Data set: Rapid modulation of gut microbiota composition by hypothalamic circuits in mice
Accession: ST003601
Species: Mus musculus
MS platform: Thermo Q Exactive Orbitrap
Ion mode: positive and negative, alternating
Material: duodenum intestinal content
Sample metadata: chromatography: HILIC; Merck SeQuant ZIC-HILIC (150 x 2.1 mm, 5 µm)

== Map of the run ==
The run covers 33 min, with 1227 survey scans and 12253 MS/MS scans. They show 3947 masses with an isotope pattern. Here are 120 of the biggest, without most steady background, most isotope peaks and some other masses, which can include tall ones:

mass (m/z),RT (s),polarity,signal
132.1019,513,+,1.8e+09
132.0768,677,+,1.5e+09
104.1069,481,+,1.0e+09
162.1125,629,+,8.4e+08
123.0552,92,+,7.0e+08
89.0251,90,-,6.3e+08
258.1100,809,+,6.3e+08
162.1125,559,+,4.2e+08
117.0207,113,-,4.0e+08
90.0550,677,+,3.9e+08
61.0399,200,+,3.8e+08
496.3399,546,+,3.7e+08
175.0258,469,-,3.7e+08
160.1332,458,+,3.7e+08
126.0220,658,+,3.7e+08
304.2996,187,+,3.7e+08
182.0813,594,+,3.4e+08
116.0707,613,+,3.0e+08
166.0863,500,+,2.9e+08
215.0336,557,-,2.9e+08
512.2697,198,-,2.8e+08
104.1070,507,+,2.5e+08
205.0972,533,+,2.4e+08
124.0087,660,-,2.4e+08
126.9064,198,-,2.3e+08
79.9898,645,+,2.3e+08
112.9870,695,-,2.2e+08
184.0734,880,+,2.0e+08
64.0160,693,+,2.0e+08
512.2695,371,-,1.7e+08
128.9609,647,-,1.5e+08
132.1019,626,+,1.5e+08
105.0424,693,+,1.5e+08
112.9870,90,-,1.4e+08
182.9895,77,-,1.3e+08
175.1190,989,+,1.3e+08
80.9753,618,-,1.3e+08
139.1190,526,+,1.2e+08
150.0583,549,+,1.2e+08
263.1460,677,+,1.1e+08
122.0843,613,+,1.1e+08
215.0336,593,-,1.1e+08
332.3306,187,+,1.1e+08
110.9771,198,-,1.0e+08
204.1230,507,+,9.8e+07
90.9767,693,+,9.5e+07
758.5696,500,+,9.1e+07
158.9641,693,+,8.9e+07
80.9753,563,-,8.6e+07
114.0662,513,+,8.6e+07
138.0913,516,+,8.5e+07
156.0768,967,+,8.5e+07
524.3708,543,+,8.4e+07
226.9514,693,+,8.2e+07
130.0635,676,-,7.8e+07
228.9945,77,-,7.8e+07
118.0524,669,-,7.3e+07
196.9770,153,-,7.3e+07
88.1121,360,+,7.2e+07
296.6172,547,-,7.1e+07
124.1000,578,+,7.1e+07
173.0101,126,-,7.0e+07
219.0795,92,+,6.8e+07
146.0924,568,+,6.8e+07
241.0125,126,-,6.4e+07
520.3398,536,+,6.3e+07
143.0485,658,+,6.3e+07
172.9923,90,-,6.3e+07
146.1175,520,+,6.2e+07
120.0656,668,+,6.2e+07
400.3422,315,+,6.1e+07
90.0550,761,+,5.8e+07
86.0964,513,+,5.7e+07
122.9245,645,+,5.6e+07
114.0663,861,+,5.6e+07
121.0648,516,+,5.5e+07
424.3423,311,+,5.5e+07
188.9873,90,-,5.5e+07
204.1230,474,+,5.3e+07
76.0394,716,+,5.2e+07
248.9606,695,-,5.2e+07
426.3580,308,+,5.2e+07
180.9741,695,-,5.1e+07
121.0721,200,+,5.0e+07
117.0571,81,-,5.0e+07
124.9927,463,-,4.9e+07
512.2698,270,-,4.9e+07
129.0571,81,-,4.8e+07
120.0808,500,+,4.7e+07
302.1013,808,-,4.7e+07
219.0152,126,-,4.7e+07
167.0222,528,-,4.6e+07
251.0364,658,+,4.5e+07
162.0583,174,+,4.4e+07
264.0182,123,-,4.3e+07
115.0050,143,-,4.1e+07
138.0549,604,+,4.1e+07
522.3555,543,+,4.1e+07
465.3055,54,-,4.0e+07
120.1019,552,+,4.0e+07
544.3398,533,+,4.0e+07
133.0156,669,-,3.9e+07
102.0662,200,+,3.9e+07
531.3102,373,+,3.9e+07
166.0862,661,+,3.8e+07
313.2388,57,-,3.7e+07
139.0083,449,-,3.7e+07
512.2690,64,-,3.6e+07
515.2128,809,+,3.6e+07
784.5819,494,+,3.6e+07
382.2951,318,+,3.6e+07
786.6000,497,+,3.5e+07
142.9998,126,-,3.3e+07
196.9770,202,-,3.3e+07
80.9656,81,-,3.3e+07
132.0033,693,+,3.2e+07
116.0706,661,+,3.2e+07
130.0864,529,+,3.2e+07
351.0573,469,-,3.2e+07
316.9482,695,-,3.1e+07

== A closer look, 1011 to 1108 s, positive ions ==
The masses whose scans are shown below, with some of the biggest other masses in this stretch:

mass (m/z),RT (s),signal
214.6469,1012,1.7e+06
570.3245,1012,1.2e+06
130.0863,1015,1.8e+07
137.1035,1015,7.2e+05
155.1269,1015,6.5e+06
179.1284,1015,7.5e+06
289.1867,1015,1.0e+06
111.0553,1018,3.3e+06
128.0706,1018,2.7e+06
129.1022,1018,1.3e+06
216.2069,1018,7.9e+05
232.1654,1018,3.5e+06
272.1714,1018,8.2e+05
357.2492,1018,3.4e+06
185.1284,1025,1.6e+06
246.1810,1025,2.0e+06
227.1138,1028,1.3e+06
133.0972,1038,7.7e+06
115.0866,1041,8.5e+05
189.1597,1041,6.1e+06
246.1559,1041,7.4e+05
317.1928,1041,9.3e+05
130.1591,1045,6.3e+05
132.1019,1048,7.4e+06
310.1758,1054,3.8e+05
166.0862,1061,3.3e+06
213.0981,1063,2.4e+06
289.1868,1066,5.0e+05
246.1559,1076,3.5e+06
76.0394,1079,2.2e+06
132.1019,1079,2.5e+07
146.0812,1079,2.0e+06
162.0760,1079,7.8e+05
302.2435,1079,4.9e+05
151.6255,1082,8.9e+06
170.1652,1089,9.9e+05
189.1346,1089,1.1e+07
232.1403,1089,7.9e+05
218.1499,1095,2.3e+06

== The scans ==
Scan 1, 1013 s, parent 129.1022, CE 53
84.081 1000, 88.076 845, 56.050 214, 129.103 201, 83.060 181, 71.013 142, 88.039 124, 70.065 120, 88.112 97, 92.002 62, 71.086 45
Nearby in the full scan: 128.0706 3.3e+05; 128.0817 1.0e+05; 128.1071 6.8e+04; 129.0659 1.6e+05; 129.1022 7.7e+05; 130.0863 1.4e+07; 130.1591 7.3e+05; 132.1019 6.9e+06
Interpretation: Ion formula C6H13N2O+; adduct and structure open. Possibly formed in the source. (p = 1.00).
Peaks: 56.050: C3H6N+ (loss of C3H7NO); 70.065: C4H8N+ (loss of C2H5NO); 71.086: C5H11+ (loss of CH2N2O); 83.060: C4H7N2+ (loss of C2H6O); 84.081: C5H10N+ (loss of CH3NO); 88.076: C4H10NO+ (loss of C2H3N); 129.103: C6H13N2O+ (precursor)

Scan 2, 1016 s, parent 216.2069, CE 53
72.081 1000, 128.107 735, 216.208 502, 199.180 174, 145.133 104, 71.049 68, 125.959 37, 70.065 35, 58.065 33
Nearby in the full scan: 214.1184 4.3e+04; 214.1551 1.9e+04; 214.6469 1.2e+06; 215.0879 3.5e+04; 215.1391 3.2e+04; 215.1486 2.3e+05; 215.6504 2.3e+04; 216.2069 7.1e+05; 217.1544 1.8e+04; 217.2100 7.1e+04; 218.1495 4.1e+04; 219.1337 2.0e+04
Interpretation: Likely formula C11H25N3O ([M+H]+, ion C11H26N3O+). (p = 0.98).
Candidates for C11H25N3O [M+H]+, with the chance of each: CCCC(=O)NCCCNCCCCN (in silico), p=0.11; N-[3-(4-aminobutylamino)propyl]-2-methylpropanamide, CC(C)C(=O)NCCCNCCCCN (in silico), p=0.04; other, p=0.85
Peaks: 71.049: C4H7O+; 72.081: C4H10N+; 128.107: C7H14NO+ (loss of C4H12N2); 145.133: C7H17N2O+ (loss of C4H9N); 199.180: C11H23N2O+ (loss of NH3); 216.208: C11H26N3O+ (precursor)

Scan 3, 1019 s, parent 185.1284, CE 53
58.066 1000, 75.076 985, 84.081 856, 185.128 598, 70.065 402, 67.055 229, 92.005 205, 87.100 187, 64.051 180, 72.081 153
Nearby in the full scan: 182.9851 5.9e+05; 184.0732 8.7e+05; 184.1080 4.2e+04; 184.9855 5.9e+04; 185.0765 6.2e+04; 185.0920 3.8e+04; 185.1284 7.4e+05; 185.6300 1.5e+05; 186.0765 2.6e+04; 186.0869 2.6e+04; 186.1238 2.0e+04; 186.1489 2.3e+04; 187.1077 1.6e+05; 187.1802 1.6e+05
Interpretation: Ion formula C9H17N2O2+; adduct and structure open. (p = 0.98).
Peaks: 58.066: C3H8N+; 67.055: C5H7+; 70.065: C4H8N+; 72.081: C4H10N+; 84.081: C5H10N+; 185.128: C9H17N2O2+ (precursor)

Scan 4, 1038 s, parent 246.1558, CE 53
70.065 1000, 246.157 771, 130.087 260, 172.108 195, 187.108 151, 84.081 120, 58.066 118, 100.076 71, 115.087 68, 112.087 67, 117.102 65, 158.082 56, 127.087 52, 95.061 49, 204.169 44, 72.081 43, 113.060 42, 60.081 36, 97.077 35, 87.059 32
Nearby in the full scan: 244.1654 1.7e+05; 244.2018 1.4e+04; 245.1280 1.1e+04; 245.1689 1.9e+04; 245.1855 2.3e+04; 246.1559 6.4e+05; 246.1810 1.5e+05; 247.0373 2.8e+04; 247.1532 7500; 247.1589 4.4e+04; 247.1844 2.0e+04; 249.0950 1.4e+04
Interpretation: Likely formula C9H19N5O3 ([M+H]+, ion C9H20N5O3+). (p = 0.86).
Peaks: 58.066: C3H8N+; 70.065: C4H8N+; 72.081: C4H10N+; 84.081: C5H10N+; 95.061: C5H7N2+; 100.076: C5H10NO+; 112.087: C5H10N3+; 113.060: C6H9O2+; 115.087: C5H11N2O+; 117.102: C5H13N2O+; 127.087: C6H11N2O+; 130.087: C6H12NO2+; 158.082: C7H12NO3+ (loss of C2H8N4); 172.108: C7H14N3O2+ (loss of C2H6N2O); 187.108: C8H15N2O3+ (loss of CH5N3); 246.157: C9H20N5O3+ (precursor)

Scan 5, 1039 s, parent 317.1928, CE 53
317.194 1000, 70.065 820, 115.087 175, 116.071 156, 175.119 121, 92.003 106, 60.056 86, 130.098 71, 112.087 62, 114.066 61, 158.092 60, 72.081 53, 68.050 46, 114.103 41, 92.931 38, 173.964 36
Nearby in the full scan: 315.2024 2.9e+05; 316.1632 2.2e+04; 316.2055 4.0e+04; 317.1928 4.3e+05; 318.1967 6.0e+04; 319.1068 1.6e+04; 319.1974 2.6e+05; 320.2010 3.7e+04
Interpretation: Likely formula C12H24N6O4 ([M+H]+, ion C12H25N6O4+). (p = 0.96).
Candidates for C12H24N6O4 [M+H]+, with the chance of each: alanylalanylarginine, CC(N)C(=O)NC(C)C(=O)NC(CCCN=C(N)N)C(=O)O, p=0.39; other, p=0.61
Peaks: 68.050: C4H6N+; 70.065: C4H8N+; 72.081: C4H10N+; 112.087: C5H10N3+; 114.066: C4H8N3O+; 114.103: C5H12N3+; 115.087: C5H11N2O+; 116.071: C5H10NO2+; 130.098: C5H12N3O+; 158.092: C6H12N3O2+; 175.119: C6H15N4O2+; 317.194: C12H25N6O4+ (precursor)

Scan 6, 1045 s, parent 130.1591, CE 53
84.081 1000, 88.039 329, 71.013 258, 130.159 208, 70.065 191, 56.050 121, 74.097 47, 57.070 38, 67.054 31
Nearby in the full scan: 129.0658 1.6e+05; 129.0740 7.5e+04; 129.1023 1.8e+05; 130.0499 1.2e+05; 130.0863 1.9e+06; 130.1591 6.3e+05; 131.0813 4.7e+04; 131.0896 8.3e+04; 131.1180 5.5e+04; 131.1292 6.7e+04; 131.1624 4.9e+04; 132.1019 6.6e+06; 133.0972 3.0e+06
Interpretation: Best ion formula, uncertain: C8H20N+. Much of the strong signal is not assigned to this ion. The spectrum may be mixed.

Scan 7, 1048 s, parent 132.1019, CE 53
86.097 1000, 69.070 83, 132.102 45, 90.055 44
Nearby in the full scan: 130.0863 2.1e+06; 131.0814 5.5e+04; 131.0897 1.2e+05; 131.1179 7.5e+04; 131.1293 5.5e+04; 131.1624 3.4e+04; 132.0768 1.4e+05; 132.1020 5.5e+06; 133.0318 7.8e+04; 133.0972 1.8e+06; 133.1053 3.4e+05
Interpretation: Tentatively Leucine, CC(C)CC(N)C(=O)O or a related isomer (C6H13NO2, [M+H]+). (p = 0.54).
Candidates for C6H13NO2 [M+H]+, with the chance of each: Leucine, CC(C)CC(N)C(=O)O, p=0.27; Isoleucine, CCC(C)C(N)C(=O)O, p=0.09; other, p=0.64
Peaks: 69.070: C5H9+ (loss of CH5NO2); 86.097: C5H12N+ (loss of CH2O2); 90.055: C3H8NO2+ (loss of C3H6); 132.102: C6H14NO2+ (precursor)

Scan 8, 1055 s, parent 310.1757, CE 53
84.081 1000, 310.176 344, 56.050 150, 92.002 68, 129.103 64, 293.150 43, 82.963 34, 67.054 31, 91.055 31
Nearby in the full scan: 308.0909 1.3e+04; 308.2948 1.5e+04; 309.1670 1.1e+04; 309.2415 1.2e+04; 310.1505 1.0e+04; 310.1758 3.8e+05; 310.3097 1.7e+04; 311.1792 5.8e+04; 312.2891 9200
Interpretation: Tentatively H-Lys-Tyr-OH, NCCCCC(N)C(=O)NC(Cc1ccc(O)cc1)C(=O)O or a related isomer (C15H23N3O4, [M+H]+). (p = 0.56).
Peaks: 56.050: C3H6N+; 84.081: C5H10N+; 129.103: C6H13N2O+; 293.150: C15H21N2O4+ (loss of NH3); 310.176: C15H24N3O4+ (precursor)

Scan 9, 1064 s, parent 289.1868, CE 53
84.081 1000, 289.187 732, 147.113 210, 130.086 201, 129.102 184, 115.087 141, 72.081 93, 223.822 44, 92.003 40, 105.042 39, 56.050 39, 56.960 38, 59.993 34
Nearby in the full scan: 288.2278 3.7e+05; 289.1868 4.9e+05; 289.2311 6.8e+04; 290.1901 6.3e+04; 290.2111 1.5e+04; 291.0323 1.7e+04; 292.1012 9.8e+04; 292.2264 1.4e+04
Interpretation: Likely formula C12H24N4O4 ([M+H]+, ion C12H25N4O4+). (p = 0.97).
Candidates for C12H24N4O4 [M+H]+, with the chance of each: alanylalanyllysine, CC(N)C(=O)NC(C)C(=O)NC(CCCCN)C(=O)O, p=0.42; other, p=0.58
Peaks: 72.081: C4H10N+; 84.081: C5H10N+; 115.087: C5H11N2O+; 129.102: C6H13N2O+; 130.086: C6H12NO2+; 147.113: C6H15N2O2+; 289.187: C12H25N4O4+ (precursor)

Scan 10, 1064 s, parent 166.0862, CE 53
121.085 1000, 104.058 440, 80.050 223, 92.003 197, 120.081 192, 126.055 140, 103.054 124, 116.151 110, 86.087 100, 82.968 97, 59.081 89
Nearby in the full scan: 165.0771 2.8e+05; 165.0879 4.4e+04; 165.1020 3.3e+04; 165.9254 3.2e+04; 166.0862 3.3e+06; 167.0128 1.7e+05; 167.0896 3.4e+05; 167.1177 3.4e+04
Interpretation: Ion formula C9H12NO2+; adduct and structure open. Much of the strong signal is not assigned to this ion.

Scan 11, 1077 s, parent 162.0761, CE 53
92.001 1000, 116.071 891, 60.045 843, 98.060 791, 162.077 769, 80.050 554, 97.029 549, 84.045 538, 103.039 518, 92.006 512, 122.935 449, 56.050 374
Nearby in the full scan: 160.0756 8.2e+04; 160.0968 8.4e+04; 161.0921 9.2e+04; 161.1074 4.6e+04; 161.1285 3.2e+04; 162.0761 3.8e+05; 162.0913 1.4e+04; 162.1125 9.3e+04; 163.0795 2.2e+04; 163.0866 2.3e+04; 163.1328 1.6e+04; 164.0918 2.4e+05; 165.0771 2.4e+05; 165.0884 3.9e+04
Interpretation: Likely formula C6H11NO4 ([M+H]+, ion C6H12NO4+). (p = 0.80).
Peaks: 56.050: C3H6N+; 60.045: C2H6NO+; 80.050: C5H6N+; 84.045: C4H6NO+ (loss of C2H6O3); 97.029: C5H5O2+; 98.060: C5H8NO+ (loss of CH2O2 + H2O); 103.039: C4H7O3+ (loss of C2H5NO); 116.071: C5H10NO2+ (loss of CH2O2); 162.077: C6H12NO4+ (precursor)

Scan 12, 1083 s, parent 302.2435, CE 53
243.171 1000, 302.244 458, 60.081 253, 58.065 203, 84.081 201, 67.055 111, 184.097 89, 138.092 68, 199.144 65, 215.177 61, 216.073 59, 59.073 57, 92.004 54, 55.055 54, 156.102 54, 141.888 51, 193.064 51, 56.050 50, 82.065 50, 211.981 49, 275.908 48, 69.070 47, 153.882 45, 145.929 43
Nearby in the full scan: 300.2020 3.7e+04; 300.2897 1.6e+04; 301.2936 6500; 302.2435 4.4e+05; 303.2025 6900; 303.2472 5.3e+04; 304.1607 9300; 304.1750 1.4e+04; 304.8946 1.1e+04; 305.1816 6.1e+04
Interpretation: Ion formula C15H32N3O3+; adduct and structure open. (p = 0.96). Class: Carboxylic acids and derivatives.
Peaks: 55.055: C4H7+; 56.050: C3H6N+; 58.065: C3H8N+; 60.081: C3H10N+; 67.055: C5H7+; 69.070: C5H9+; 82.065: C5H8N+; 84.081: C5H10N+; 138.092: C8H12NO+; 156.102: C8H14NO2+; 199.144: C10H19N2O2+; 215.177: C11H23N2O2+ (loss of C4H9NO); 243.171: C12H23N2O3+ (loss of C3H9N); 302.244: C15H32N3O3+ (precursor)

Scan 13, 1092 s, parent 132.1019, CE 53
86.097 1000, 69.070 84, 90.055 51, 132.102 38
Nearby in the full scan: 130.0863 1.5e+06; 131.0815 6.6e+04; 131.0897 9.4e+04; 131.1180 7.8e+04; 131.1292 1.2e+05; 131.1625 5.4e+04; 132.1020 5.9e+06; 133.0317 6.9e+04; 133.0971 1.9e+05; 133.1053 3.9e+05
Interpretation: Likely formula C6H13NO2 ([M+H]+, ion C6H14NO2+). (p = 0.98).
Candidates for C6H13NO2 [M+H]+, with the chance of each: 2-(propylamino)propanoic acid, CCCNC(C)C(=O)O, p=0.10; Leucine, CC(C)CC(N)C(=O)O, p=0.09; other, p=0.81
Peaks: 69.070: C5H9+ (loss of CH5NO2); 86.097: C5H12N+ (loss of CH2O2); 90.055: C3H8NO2+ (loss of C3H6); 132.102: C6H14NO2+ (precursor)

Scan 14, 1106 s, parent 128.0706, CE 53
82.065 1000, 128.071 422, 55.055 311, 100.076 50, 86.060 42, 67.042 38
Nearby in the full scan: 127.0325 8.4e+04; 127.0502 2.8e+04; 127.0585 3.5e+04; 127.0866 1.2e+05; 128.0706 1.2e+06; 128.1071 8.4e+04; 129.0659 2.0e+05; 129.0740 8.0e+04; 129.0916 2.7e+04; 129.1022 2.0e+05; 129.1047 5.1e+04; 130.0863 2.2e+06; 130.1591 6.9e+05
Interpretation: Ion formula C6H10NO2+; adduct and structure open. (p = 1.00).
Candidates, with the chance of each: O=C(O)C1=NCCCC1 as [M+H]+, p=0.31; Isoguvacine, O=C(O)C1=CCNCC1 as [M+H]+, p=0.07; O=C(O)C1CCC(O)CN1 as [M+H-H2O]+, p=0.04; 4-Methylene-proline, C=C1CNC(C(=O)O)C1 as [M+H]+, p=0.04; other, p=0.54
Peaks: 55.055: C4H7+ (loss of C2H3NO2); 82.065: C5H8N+ (loss of CH2O2); 86.060: C4H8NO+ (loss of C2H2O); 100.076: C5H10NO+ (loss of CO); 128.071: C6H10NO2+ (precursor)

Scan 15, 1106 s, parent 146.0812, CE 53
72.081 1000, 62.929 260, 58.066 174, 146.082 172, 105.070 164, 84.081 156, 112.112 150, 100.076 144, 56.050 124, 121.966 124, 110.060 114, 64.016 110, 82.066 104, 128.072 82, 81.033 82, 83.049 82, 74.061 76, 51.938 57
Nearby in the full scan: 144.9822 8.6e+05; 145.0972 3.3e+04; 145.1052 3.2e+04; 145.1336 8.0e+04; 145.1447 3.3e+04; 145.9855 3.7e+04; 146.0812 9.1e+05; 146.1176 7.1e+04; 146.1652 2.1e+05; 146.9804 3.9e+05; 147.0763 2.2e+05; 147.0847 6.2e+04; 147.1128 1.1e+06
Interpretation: Ion formula C6H12NO3+; adduct and structure open. (p = 1.00).
Peaks: 56.050: C3H6N+ (loss of C3H6O3); 58.066: C3H8N+ (loss of C3H4O3); 72.081: C4H10N+ (loss of C2H2O3); 74.061: C3H8NO+ (loss of C3H4O2); 81.033: C5H5O+; 82.066: C5H8N+ (loss of CH2O2 + H2O); 83.049: C5H7O+ (loss of CH5NO2); 84.081: C5H10N+ (loss of CH2O3); 100.076: C5H10NO+ (loss of CH2O2); 110.060: C6H8NO+ (loss of 2 H2O); 146.082: C6H12NO3+ (precursor)

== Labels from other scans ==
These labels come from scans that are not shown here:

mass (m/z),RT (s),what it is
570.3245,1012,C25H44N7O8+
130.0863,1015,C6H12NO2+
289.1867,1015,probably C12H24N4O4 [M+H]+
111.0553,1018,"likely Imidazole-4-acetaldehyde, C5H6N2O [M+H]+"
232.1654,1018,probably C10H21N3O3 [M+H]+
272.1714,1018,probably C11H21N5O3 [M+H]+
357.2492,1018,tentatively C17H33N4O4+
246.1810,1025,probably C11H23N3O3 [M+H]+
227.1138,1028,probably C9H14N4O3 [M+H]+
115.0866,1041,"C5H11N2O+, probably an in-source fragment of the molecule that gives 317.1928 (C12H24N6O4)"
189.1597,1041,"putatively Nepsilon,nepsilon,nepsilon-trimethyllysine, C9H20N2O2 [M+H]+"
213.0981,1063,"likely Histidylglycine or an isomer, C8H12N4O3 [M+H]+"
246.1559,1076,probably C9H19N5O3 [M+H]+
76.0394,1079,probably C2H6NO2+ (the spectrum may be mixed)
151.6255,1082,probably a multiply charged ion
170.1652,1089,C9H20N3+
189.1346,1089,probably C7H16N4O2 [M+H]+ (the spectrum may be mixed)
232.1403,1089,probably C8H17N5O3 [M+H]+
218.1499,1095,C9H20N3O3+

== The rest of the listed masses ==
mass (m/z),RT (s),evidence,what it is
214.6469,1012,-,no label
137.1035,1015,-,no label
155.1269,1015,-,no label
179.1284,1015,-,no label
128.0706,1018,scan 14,C6H10NO2+
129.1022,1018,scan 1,C6H13N2O+
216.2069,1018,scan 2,probably C11H25N3O [M+H]+
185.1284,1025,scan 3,C9H17N2O2+
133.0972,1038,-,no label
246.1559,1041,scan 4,probably C9H19N5O3 [M+H]+
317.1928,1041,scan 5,probably C12H24N6O4 [M+H]+
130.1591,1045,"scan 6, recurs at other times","tentatively C8H20N+ (the spectrum may be mixed) (perhaps background, or a peak's tail)"
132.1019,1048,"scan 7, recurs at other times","tentatively Leucine or an isomer, C6H13NO2 [M+H]+ (perhaps background, or a peak's tail)"
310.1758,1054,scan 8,"tentatively H-Lys-Tyr-OH or an isomer, C15H23N3O4 [M+H]+"
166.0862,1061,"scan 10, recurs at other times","probably C9H12NO2+ (the spectrum may be mixed) (perhaps background, or a peak's tail)"
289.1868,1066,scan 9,probably C12H24N4O4 [M+H]+
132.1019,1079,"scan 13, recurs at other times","probably C6H13NO2 [M+H]+ (perhaps background, or a peak's tail)"
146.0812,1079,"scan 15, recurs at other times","C6H12NO3+ (perhaps background, or a peak's tail)"
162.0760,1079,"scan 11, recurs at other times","probably C6H11NO4 [M+H]+ (perhaps background, or a peak's tail)"
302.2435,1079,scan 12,C15H32N3O3+

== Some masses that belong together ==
- At 1041 s, 2 masses probably come from one molecule, C12H24N6O4: 317.1928 [M+H]+ and 115.0866 fragment.